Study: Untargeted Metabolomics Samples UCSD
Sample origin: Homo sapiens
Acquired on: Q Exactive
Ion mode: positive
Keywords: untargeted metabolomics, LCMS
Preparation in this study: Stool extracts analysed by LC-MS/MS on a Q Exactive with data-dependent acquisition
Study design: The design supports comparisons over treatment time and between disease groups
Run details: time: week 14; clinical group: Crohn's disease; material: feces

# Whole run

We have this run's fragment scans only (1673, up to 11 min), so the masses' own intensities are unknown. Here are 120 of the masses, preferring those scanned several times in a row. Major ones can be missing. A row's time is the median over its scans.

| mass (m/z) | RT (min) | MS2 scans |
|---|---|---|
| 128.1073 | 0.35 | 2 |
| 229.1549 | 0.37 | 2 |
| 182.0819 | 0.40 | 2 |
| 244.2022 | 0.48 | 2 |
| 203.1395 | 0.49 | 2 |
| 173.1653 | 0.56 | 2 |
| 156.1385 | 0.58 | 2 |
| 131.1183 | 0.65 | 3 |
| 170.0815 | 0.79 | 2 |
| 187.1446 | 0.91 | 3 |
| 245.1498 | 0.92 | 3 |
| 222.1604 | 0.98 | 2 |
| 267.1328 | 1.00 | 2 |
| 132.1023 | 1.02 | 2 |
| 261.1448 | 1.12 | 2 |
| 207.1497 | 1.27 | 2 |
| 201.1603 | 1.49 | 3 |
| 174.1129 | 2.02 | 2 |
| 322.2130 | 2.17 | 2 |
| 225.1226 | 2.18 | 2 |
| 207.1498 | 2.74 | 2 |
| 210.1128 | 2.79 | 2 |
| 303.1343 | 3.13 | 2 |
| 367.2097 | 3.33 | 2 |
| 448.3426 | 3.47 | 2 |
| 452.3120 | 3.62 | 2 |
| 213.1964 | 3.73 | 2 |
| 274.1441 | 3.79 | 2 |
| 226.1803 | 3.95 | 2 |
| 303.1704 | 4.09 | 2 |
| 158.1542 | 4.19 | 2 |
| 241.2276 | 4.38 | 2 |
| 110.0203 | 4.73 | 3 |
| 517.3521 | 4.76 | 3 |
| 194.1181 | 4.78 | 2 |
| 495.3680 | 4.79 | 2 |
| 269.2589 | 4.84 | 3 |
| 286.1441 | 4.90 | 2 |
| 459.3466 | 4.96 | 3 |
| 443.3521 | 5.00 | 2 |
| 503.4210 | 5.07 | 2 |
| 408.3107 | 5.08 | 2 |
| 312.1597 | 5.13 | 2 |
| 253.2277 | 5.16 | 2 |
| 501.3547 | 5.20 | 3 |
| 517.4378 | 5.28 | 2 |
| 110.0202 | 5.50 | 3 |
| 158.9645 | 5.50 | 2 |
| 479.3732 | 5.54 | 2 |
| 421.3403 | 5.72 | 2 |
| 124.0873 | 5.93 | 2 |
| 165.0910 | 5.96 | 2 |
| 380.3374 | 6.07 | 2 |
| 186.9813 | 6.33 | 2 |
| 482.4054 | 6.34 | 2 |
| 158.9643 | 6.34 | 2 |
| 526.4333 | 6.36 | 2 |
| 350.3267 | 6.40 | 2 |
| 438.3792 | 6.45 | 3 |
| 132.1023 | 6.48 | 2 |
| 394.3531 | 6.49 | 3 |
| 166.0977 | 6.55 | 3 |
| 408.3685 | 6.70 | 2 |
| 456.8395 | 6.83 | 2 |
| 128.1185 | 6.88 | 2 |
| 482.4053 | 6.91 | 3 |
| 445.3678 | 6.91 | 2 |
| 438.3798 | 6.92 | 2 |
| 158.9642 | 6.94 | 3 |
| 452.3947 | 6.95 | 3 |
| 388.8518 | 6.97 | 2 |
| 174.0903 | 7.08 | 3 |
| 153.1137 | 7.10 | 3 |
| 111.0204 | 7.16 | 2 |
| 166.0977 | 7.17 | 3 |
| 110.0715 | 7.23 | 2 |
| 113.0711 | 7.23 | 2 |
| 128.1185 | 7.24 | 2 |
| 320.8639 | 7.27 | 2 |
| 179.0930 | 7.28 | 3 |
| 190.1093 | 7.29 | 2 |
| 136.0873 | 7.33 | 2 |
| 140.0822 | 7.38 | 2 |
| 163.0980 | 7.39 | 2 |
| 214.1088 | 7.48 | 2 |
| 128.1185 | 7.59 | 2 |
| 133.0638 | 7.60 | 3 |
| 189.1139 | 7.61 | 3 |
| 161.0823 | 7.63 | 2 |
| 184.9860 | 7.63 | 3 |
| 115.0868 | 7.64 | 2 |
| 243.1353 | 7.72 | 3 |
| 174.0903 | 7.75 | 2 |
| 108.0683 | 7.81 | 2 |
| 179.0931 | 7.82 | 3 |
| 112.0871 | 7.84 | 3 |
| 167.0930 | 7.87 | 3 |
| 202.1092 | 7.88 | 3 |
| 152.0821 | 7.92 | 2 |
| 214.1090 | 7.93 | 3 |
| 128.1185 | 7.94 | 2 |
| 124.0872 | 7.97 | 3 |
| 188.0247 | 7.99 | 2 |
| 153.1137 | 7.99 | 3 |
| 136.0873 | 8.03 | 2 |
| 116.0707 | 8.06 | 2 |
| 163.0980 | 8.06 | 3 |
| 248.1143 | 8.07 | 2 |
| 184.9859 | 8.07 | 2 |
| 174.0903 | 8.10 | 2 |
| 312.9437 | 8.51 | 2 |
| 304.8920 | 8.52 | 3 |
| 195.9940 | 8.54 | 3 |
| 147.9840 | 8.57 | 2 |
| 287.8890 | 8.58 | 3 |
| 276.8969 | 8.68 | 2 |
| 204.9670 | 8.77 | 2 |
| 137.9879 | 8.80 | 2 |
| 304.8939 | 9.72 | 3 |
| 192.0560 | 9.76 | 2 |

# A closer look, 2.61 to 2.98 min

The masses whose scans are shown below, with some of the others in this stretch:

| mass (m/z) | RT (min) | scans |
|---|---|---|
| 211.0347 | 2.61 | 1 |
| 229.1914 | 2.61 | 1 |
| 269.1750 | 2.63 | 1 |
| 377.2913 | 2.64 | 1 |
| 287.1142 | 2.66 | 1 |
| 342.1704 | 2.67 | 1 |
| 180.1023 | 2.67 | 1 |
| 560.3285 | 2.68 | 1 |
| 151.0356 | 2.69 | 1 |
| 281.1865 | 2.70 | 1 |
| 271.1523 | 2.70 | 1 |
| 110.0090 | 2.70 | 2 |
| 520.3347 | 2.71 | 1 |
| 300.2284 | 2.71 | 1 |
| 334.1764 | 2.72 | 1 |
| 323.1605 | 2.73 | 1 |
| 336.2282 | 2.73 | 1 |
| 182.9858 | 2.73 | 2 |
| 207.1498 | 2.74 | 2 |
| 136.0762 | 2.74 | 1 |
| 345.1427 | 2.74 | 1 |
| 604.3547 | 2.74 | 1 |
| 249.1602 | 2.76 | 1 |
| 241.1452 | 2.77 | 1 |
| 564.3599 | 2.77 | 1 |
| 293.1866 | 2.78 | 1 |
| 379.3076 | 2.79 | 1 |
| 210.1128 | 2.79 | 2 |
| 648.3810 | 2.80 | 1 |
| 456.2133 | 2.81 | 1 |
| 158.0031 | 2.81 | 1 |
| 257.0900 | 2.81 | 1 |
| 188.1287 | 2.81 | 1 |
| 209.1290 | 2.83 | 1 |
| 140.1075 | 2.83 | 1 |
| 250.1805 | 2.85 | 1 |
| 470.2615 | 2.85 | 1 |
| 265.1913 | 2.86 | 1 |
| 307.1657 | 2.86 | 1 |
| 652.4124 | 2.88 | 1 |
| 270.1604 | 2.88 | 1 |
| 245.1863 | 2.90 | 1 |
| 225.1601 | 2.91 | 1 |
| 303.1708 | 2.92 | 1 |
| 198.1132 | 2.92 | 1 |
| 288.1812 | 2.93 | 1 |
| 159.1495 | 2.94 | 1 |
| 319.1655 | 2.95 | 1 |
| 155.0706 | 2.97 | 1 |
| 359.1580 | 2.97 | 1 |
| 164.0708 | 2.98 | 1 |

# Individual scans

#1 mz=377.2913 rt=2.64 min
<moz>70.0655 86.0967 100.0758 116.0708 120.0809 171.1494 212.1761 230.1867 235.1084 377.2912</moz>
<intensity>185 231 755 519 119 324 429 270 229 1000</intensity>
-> Low-mass fragments fit 171.1494 C9H19N2O+, 120.0809 C8H10N+, 116.0708 C5H10NO2+, 100.0758 C5H10NO+, 86.0967 C5H12N+, 70.0655 C4H8N+. Often a marker: 120.0809 (phenylalanine immonium), 86.0967 (leucine or isoleucine immonium), 70.0655 (proline immonium); isomers are possible. Ranked ion formulas (unconfirmed): C21H37N4O2+, score 0.39.

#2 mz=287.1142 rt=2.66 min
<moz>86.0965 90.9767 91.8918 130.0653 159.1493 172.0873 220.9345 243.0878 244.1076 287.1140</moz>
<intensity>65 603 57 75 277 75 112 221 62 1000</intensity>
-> Tentative composition C14H15N4O3+.

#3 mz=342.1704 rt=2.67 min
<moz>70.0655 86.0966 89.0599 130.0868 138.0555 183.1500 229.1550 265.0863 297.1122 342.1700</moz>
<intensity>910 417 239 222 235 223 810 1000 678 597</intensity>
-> Tentative composition C20H24NO4+.
Peak assignments: 70.0655 C4H8N+; 86.0966 C5H12N+; 130.0868 C6H12NO2+; 138.0555 C7H8NO2+; 265.0863 C17H13O3+; 297.1122 C18H17O4+; 342.1700 C20H24NO4+ (precursor)

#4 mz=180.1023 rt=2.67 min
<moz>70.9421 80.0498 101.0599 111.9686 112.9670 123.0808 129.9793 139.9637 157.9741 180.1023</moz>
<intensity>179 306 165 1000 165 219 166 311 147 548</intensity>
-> Tentative composition C10H14NO2+. A better scan would help confirm this. Much of the strong signal is not assigned to this ion.

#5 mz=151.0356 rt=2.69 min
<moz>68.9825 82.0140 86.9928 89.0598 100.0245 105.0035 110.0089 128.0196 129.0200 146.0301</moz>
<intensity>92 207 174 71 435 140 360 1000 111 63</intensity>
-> Likely magnesium adduct ion: MgC5H7N2O2+.

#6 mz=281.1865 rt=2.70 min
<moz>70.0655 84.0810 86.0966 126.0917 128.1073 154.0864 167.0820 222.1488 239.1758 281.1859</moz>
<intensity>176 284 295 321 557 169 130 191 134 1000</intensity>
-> Likely formula C15H24N2O3 ([M+H]+, ion C15H25N2O3+).
Peak assignments: 70.0655 C4H8N+; 84.0810 C5H10N+; 86.0966 C5H12N+; 126.0917 C7H12NO+; 128.1073 C7H14NO+; 154.0864 C8H12NO2+; 167.0820 C8H11N2O2+; 222.1488 C13H20NO2+; 239.1758 C13H23N2O2+; 281.1859 C15H25N2O3+ (precursor)

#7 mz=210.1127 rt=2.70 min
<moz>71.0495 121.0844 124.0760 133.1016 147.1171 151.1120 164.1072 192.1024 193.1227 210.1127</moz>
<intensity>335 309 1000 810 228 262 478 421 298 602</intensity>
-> Composition C11H16NO3+; not identified further. A better scan would help confirm this.
Peak assignments: 71.0495 C4H7O+; 124.0760 C7H10NO+; 133.1016 C10H13+; 151.1120 C10H15O+; 164.1072 C10H14NO+; 192.1024 C11H14NO2+; 210.1127 C11H16NO3+ (precursor)

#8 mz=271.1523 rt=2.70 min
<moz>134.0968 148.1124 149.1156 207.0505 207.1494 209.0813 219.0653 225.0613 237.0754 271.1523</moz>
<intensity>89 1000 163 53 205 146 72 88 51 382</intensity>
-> Low-mass fragments fit 148.1124 C10H14N+, 134.0968 C9H12N+.

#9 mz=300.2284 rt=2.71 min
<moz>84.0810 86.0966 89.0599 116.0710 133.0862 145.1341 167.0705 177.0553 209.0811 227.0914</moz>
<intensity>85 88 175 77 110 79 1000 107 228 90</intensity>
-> Low-mass fragments fit 145.1341 C7H17N2O+, 133.0862 C6H13O3+, 116.0710 C5H10NO2+, 89.0599 C4H9O2+, 86.0966 C5H12N+, 84.0810 C5H10N+. Often a marker: 89.0599 (polyethylene glycol unit); isomers are possible.

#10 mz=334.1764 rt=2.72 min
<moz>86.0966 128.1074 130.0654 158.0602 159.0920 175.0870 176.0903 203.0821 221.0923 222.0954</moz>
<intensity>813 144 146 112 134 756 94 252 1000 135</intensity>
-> Likely formula C17H23N3O4 ([M+H]+, ion C17H24N3O4+).
Structure candidates for C17H23N3O4 [M+H]+, most likely first: CC(C)CC(N)C(=O)NC(CC1C(=O)Nc2ccccc21)C(=O)O (in silico) (0.11); something else (0.89)
Peak assignments: 86.0966 C5H12N+; 128.1074 C7H14NO+; 130.0654 C9H8N+; 158.0602 C10H8NO+; 159.0920 C10H11N2+; 175.0870 C10H11N2O+; 203.0821 C11H11N2O2+; 221.0923 C11H13N2O3+

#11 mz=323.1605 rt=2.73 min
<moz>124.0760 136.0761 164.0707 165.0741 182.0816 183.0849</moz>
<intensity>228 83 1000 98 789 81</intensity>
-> Tentative composition C16H23N2O5+.
Peak assignments: 124.0760 C7H10NO+; 136.0761 C8H10NO+; 164.0707 C9H10NO2+; 182.0816 C9H12NO3+

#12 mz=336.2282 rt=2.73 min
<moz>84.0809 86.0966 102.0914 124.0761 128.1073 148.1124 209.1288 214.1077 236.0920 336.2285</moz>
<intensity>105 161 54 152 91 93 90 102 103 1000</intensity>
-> Low-mass fragments fit 148.1124 C10H14N+, 128.1073 C7H14NO+, 124.0761 C7H10NO+, 102.0914 C5H12NO+, 86.0966 C5H12N+, 84.0809 C5H10N+. Often a marker: 86.0966 (leucine or isoleucine immonium), 84.0809 (lysine or pipecolate immonium); isomers are possible. Ranked ion formulas (unconfirmed): C18H30N3O3+, score 0.35.

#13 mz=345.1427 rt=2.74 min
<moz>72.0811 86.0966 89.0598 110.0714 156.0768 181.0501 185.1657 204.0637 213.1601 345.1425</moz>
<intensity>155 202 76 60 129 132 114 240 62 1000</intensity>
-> Tentative composition C16H22N2NaO5+.
Peak assignments: 72.0811 C4H10N+; 86.0966 C5H12N+; 89.0598 C4H9O2+; 181.0501 C9H9O4+; 204.0637 C9H11NNaO3+; 345.1425 C16H22N2NaO5+ (precursor)

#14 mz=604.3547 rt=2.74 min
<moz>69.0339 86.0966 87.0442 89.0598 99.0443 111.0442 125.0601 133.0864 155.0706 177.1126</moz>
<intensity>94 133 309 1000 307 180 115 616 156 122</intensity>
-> Likely formula C26H50O14 ([M+NH4]+, ion C26H54NO14+).
Structure candidates for C26H50O14 [M+NH4]+, most likely first: OCCOCCOCCOCCOCCOC1COC2C(OCCOCCOCCOCCOCCO)COC12 (in silico) (0.11); OCCOCCOCCOCCOCCOCCOC1COC2C(OCCOCCOCCOCCO)COC12 (in silico) (0.04); something else (0.85)
Peak assignments: 69.0339 C4H5O+; 87.0442 C4H7O2+; 89.0598 C4H9O2+; 99.0443 C5H7O2+; 111.0442 C6H7O2+; 125.0601 C7H9O2+; 133.0864 C6H13O3+; 155.0706 C8H11O3+; 177.1126 C8H17O4+

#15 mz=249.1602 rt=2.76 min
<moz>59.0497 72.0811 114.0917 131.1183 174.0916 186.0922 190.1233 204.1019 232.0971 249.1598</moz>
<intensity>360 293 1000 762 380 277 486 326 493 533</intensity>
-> Tentative composition C14H21N2O2+.
Peak assignments: 59.0497 C3H7O+; 72.0811 C4H10N+; 114.0917 C6H12NO+; 131.1183 C6H15N2O+; 174.0916 C11H12NO+; 186.0922 C12H12NO+; 190.1233 C12H16NO+; 204.1019 C12H14NO2+; 249.1598 C14H21N2O2+ (precursor)

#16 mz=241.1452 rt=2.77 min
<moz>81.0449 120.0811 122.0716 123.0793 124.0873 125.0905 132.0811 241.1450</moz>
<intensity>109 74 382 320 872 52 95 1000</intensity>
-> Likely formula C14H16N4 ([M+H]+, ion C14H17N4+).
Structure candidates for C14H16N4 [M+H]+, most likely first: Cc1ncc(CN2CCc3ccccc32)c(N)n1 (in silico) (0.19); something else (0.81)
Peak assignments: 81.0449 C4H5N2+; 120.0811 C8H10N+; 122.0716 C6H8N3+; 123.0793 C6H9N3+•; 124.0873 C6H10N3+; 132.0811 C9H10N+; 241.1450 C14H17N4+ (precursor)

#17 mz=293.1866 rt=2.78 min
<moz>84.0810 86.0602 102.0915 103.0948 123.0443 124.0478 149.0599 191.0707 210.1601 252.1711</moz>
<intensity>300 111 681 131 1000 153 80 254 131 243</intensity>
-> Likely formula C16H24N2O3 ([M+H]+, ion C16H25N2O3+).
Peak assignments: 84.0810 C5H10N+; 86.0602 C4H8NO+; 102.0915 C5H12NO+; 123.0443 C7H7O2+; 149.0599 C9H9O2+; 191.0707 C11H11O3+

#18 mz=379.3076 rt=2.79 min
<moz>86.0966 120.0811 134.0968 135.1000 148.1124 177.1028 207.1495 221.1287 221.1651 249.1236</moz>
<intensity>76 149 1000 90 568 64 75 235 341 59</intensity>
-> Low-mass fragments fit 148.1124 C10H14N+, 134.0968 C9H12N+, 120.0811 C8H10N+, 86.0966 C5H12N+. Ranked ion formulas (unconfirmed): C21H39N4O2+, score 0.30.

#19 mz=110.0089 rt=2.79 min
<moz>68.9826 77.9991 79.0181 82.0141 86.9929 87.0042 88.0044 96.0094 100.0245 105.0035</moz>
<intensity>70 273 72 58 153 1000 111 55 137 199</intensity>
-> Likely magnesium adduct ion: MgC3H4NO2+.

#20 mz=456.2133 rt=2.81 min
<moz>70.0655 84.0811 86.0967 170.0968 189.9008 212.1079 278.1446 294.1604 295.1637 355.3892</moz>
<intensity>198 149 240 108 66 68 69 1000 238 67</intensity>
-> Tentative composition C24H30N3O6+. Another ion of the same compound would help confirm this.
Peak assignments: 70.0655 C4H8N+; 84.0811 C5H10N+; 86.0967 C5H12N+; 170.0968 C12H12N+; 212.1079 C14H14NO+; 294.1604 C18H20N3O+

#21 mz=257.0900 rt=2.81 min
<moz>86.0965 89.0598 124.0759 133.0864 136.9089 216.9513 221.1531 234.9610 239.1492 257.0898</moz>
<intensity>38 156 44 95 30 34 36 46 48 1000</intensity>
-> Composition C12H14N2NaO3+; not identified further. Another ion of the same compound would help confirm this.

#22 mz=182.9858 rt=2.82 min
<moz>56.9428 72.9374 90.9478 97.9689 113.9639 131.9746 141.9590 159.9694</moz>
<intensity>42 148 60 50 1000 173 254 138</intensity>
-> Reads as inorganic or metal-containing ion.

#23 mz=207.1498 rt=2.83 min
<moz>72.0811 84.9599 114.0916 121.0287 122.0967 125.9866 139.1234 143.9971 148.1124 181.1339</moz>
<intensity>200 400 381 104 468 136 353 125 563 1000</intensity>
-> Tentative composition C12H19N2O+.
Peak assignments: 72.0811 C4H10N+; 114.0916 C6H12NO+; 122.0967 C8H12N+; 139.1234 C8H15N2+; 148.1124 C10H14N+; 181.1339 C10H17N2O+

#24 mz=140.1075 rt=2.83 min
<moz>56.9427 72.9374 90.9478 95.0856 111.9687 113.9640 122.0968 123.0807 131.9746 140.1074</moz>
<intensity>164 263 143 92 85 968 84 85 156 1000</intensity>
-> Tentative composition C8H14NO+. Another ion of the same compound would help confirm this. Much of the strong signal is not assigned to this ion.

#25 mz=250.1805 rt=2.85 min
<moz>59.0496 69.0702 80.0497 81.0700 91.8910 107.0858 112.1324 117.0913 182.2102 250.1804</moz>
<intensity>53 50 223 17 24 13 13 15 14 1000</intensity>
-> Composition C15H24NO2+; not identified further.
Structure candidates for C15H24NO2 [M]+, most likely first: 10-pyridin-1-ium-1-yldecanoic acid, O=C(O)CCCCCCCCC[n+]1ccccc1 (0.42); something else (0.58)
Peak assignments: 59.0496 C3H7O+; 69.0702 C5H9+; 80.0497 C5H6N+; 81.0700 C6H9+; 107.0858 C8H11+; 117.0913 C6H13O2+; 250.1804 C15H24NO2+ (precursor)

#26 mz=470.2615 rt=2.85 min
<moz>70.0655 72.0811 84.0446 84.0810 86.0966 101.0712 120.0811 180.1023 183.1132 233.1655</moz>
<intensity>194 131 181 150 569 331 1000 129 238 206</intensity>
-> Likely formula C21H35N5O7 ([M+H]+, ion C21H36N5O7+). Class: Polypeptides. A better scan would help confirm this.
Peak assignments: 70.0655 C4H8N+; 72.0811 C4H10N+; 84.0446 C4H6NO+; 84.0810 C5H10N+; 86.0966 C5H12N+; 101.0712 C4H9N2O+; 120.0811 C8H10N+; 180.1023 C10H14NO2+; 183.1132 C9H15N2O2+; 233.1655 C14H21N2O+

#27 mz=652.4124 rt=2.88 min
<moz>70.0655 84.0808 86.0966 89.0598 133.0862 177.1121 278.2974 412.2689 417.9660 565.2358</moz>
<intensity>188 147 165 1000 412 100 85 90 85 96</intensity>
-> Likely HO-PEG14-OH, OCCOCCOCCOCCOCCOCCOCCOCCOCCOCCOCCOCCOCCOCCO (C28H58O15, [M+NH4]+). Class: Organooxygen compounds.
Structure candidates for C28H58O15 [M+NH4]+, most likely first: HO-PEG14-OH, OCCOCCOCCOCCOCCOCCOCCOCCOCCOCCOCCOCCOCCOCCO (0.76); something else (0.24)
Peak assignments: 89.0598 C4H9O2+ (*CCOCCO); 133.0862 C6H13O3+ (*CCOCCOCCO); 177.1121 C8H17O4+ (*CCOCCOCCOCCO)

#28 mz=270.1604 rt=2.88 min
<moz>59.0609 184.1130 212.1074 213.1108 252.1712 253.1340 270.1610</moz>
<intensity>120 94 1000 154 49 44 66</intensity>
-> Likely formula C16H19N3O ([M+H]+, ion C16H20N3O+).
Peak assignments: 59.0609 C2H7N2+; 184.1130 C13H14N+; 212.1074 C14H14NO+; 253.1340 C16H17N2O+; 270.1610 C16H20N3O+ (precursor)

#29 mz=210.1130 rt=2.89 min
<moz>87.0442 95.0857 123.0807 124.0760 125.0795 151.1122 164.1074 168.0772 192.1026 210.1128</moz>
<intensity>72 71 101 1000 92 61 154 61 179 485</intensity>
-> Likely formula C11H15NO3 ([M+H]+, ion C11H16NO3+).
Peak assignments: 87.0442 C4H7O2+; 95.0857 C7H11+; 123.0807 C8H11O+; 124.0760 C7H10NO+; 151.1122 C10H15O+; 164.1074 C10H14NO+; 192.1026 C11H14NO2+; 210.1128 C11H16NO3+ (precursor)

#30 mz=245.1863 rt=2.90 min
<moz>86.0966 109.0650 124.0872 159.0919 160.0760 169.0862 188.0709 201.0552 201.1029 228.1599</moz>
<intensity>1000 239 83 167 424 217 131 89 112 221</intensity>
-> Likely formula C12H24N2O3 ([M+H]+, ion C12H25N2O3+).
Structure candidates for C12H24N2O3 [M+H]+, most likely first: Leucylleucine, CC(C)CC(N)C(=O)NC(CC(C)C)C(=O)O (0.16); H-Leu-Ile-OH, CCC(C)C(NC(=O)C(N)CC(C)C)C(=O)O (0.07); something else (0.77)
Peak assignments: 86.0966 C5H12N+; 109.0650 C7H9O+; 228.1599 C12H22NO3+

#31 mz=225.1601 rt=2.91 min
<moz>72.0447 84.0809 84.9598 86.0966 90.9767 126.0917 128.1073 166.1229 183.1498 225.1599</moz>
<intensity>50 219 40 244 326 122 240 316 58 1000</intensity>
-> Likely formula C12H20N2O2 ([M+H]+, ion C12H21N2O2+).
Peak assignments: 72.0447 C3H6NO+; 84.0809 C5H10N+; 86.0966 C5H12N+; 126.0917 C7H12NO+; 128.1073 C7H14NO+; 166.1229 C10H16NO+; 183.1498 C10H19N2O+; 225.1599 C12H21N2O2+ (precursor)

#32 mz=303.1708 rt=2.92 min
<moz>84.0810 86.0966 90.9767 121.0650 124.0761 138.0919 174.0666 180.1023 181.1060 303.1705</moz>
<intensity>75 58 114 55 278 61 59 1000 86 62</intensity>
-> Tentative composition C17H23N2O3+.
Peak assignments: 84.0810 C5H10N+; 86.0966 C5H12N+; 121.0650 C8H9O+; 124.0761 C7H10NO+; 138.0919 C8H12NO+; 180.1023 C10H14NO2+; 303.1705 C17H23N2O3+ (precursor)

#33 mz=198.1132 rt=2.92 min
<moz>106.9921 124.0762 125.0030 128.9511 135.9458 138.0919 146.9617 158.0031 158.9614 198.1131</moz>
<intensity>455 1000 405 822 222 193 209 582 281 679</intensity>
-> Likely formula C10H15NO3 ([M+H]+, ion C10H16NO3+). Much of the strong signal is not assigned to this ion.

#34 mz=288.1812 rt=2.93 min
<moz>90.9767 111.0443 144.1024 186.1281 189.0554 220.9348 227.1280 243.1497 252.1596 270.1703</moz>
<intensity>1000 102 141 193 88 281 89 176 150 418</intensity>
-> Likely formula C14H25NO5 ([M+H]+, ion C14H26NO5+). Much of the strong signal is not assigned to this ion.

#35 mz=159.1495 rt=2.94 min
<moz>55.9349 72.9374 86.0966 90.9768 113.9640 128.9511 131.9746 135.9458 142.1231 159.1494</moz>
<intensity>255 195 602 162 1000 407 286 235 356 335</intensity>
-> Likely C3:0 Cadaverine, CCC(=O)NCCCCCN (C8H18N2O, [M+H]+). Much of the strong signal is not assigned to this ion.

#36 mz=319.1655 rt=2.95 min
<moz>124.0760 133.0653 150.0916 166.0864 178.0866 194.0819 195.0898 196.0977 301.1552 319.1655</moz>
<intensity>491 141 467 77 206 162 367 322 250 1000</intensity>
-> Composition C17H23N2O4+; not identified further.
Peak assignments: 124.0760 C7H10NO+; 133.0653 C9H9O+; 150.0916 C9H12NO+; 166.0864 C9H12NO2+; 178.0866 C10H12NO2+; 194.0819 C10H12NO3+; 195.0898 C10H13NO3+•; 196.0977 C10H14NO3+; 301.1552 C17H21N2O3+; 319.1655 C17H23N2O4+ (precursor)

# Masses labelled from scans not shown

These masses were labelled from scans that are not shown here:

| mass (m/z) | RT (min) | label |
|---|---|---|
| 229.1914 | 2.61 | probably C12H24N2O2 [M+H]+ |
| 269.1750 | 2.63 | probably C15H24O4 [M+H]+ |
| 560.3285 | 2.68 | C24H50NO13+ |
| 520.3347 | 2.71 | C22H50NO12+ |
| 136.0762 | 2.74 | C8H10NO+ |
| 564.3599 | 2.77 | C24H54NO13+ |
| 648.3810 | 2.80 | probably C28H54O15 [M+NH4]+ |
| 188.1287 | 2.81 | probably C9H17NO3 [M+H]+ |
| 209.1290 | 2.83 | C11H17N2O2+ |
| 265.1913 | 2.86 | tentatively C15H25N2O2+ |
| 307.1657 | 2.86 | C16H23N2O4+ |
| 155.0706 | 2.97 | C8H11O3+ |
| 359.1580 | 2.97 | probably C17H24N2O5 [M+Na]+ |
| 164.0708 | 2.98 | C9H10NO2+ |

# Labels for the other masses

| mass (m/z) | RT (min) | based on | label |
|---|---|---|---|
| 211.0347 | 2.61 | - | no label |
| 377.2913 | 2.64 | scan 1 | no label |
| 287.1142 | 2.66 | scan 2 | tentatively C14H15N4O3+ |
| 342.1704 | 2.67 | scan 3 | tentatively C20H24NO4+ |
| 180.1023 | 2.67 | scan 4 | tentatively C10H14NO2+ (the spectrum may be mixed) |
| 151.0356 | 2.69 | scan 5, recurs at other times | probably a magnesium adduct ion (perhaps background, or a peak's tail) |
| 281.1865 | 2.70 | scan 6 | probably C15H24N2O3 [M+H]+ |
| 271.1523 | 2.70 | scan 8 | no label |
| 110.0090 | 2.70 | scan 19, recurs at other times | probably a magnesium adduct ion (perhaps background, or a peak's tail) |
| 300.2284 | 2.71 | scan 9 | no label |
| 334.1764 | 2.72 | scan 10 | probably C17H23N3O4 [M+H]+ |
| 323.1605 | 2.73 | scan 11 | tentatively C16H23N2O5+ |
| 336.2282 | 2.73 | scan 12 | no label |
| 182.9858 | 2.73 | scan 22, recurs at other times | probably an inorganic or metal-containing ion (perhaps background, or a peak's tail) |
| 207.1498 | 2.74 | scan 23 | tentatively C12H19N2O+ |
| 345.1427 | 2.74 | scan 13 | tentatively C16H22N2NaO5+ |
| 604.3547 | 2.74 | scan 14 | probably C26H50O14 [M+NH4]+ |
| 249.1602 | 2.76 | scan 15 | tentatively C14H21N2O2+ |
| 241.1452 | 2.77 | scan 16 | probably C14H16N4 [M+H]+ |
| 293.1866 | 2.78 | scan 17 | probably C16H24N2O3 [M+H]+ |
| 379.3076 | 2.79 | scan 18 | no label |
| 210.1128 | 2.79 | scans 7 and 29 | probably C11H15NO3 [M+H]+ |
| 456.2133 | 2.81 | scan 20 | tentatively C24H30N3O6+ |
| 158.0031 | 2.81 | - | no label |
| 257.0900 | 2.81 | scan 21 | probably C12H14N2NaO3+ |
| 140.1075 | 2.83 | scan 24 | tentatively C8H14NO+ (the spectrum may be mixed) |
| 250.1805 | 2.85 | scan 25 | C15H24NO2+ |
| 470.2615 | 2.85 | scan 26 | probably C21H35N5O7 [M+H]+ |
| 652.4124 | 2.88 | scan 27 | likely HO-PEG14-OH, C28H58O15 [M+NH4]+, usually a lab contaminant |
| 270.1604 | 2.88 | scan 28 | probably C16H19N3O [M+H]+ |
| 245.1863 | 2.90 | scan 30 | probably C12H24N2O3 [M+H]+ |
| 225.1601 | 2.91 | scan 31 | probably C12H20N2O2 [M+H]+ |
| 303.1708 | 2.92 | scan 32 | tentatively C17H23N2O3+ |
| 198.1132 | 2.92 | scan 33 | probably C10H15NO3 [M+H]+ (the spectrum may be mixed) |
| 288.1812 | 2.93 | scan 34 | probably C14H25NO5 [M+H]+ (the spectrum may be mixed) |
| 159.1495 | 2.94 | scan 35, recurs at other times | likely C3:0 Cadaverine, C8H18N2O [M+H]+ (the spectrum may be mixed) (perhaps background, or a peak's tail) |
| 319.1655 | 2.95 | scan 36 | C17H23N2O4+ |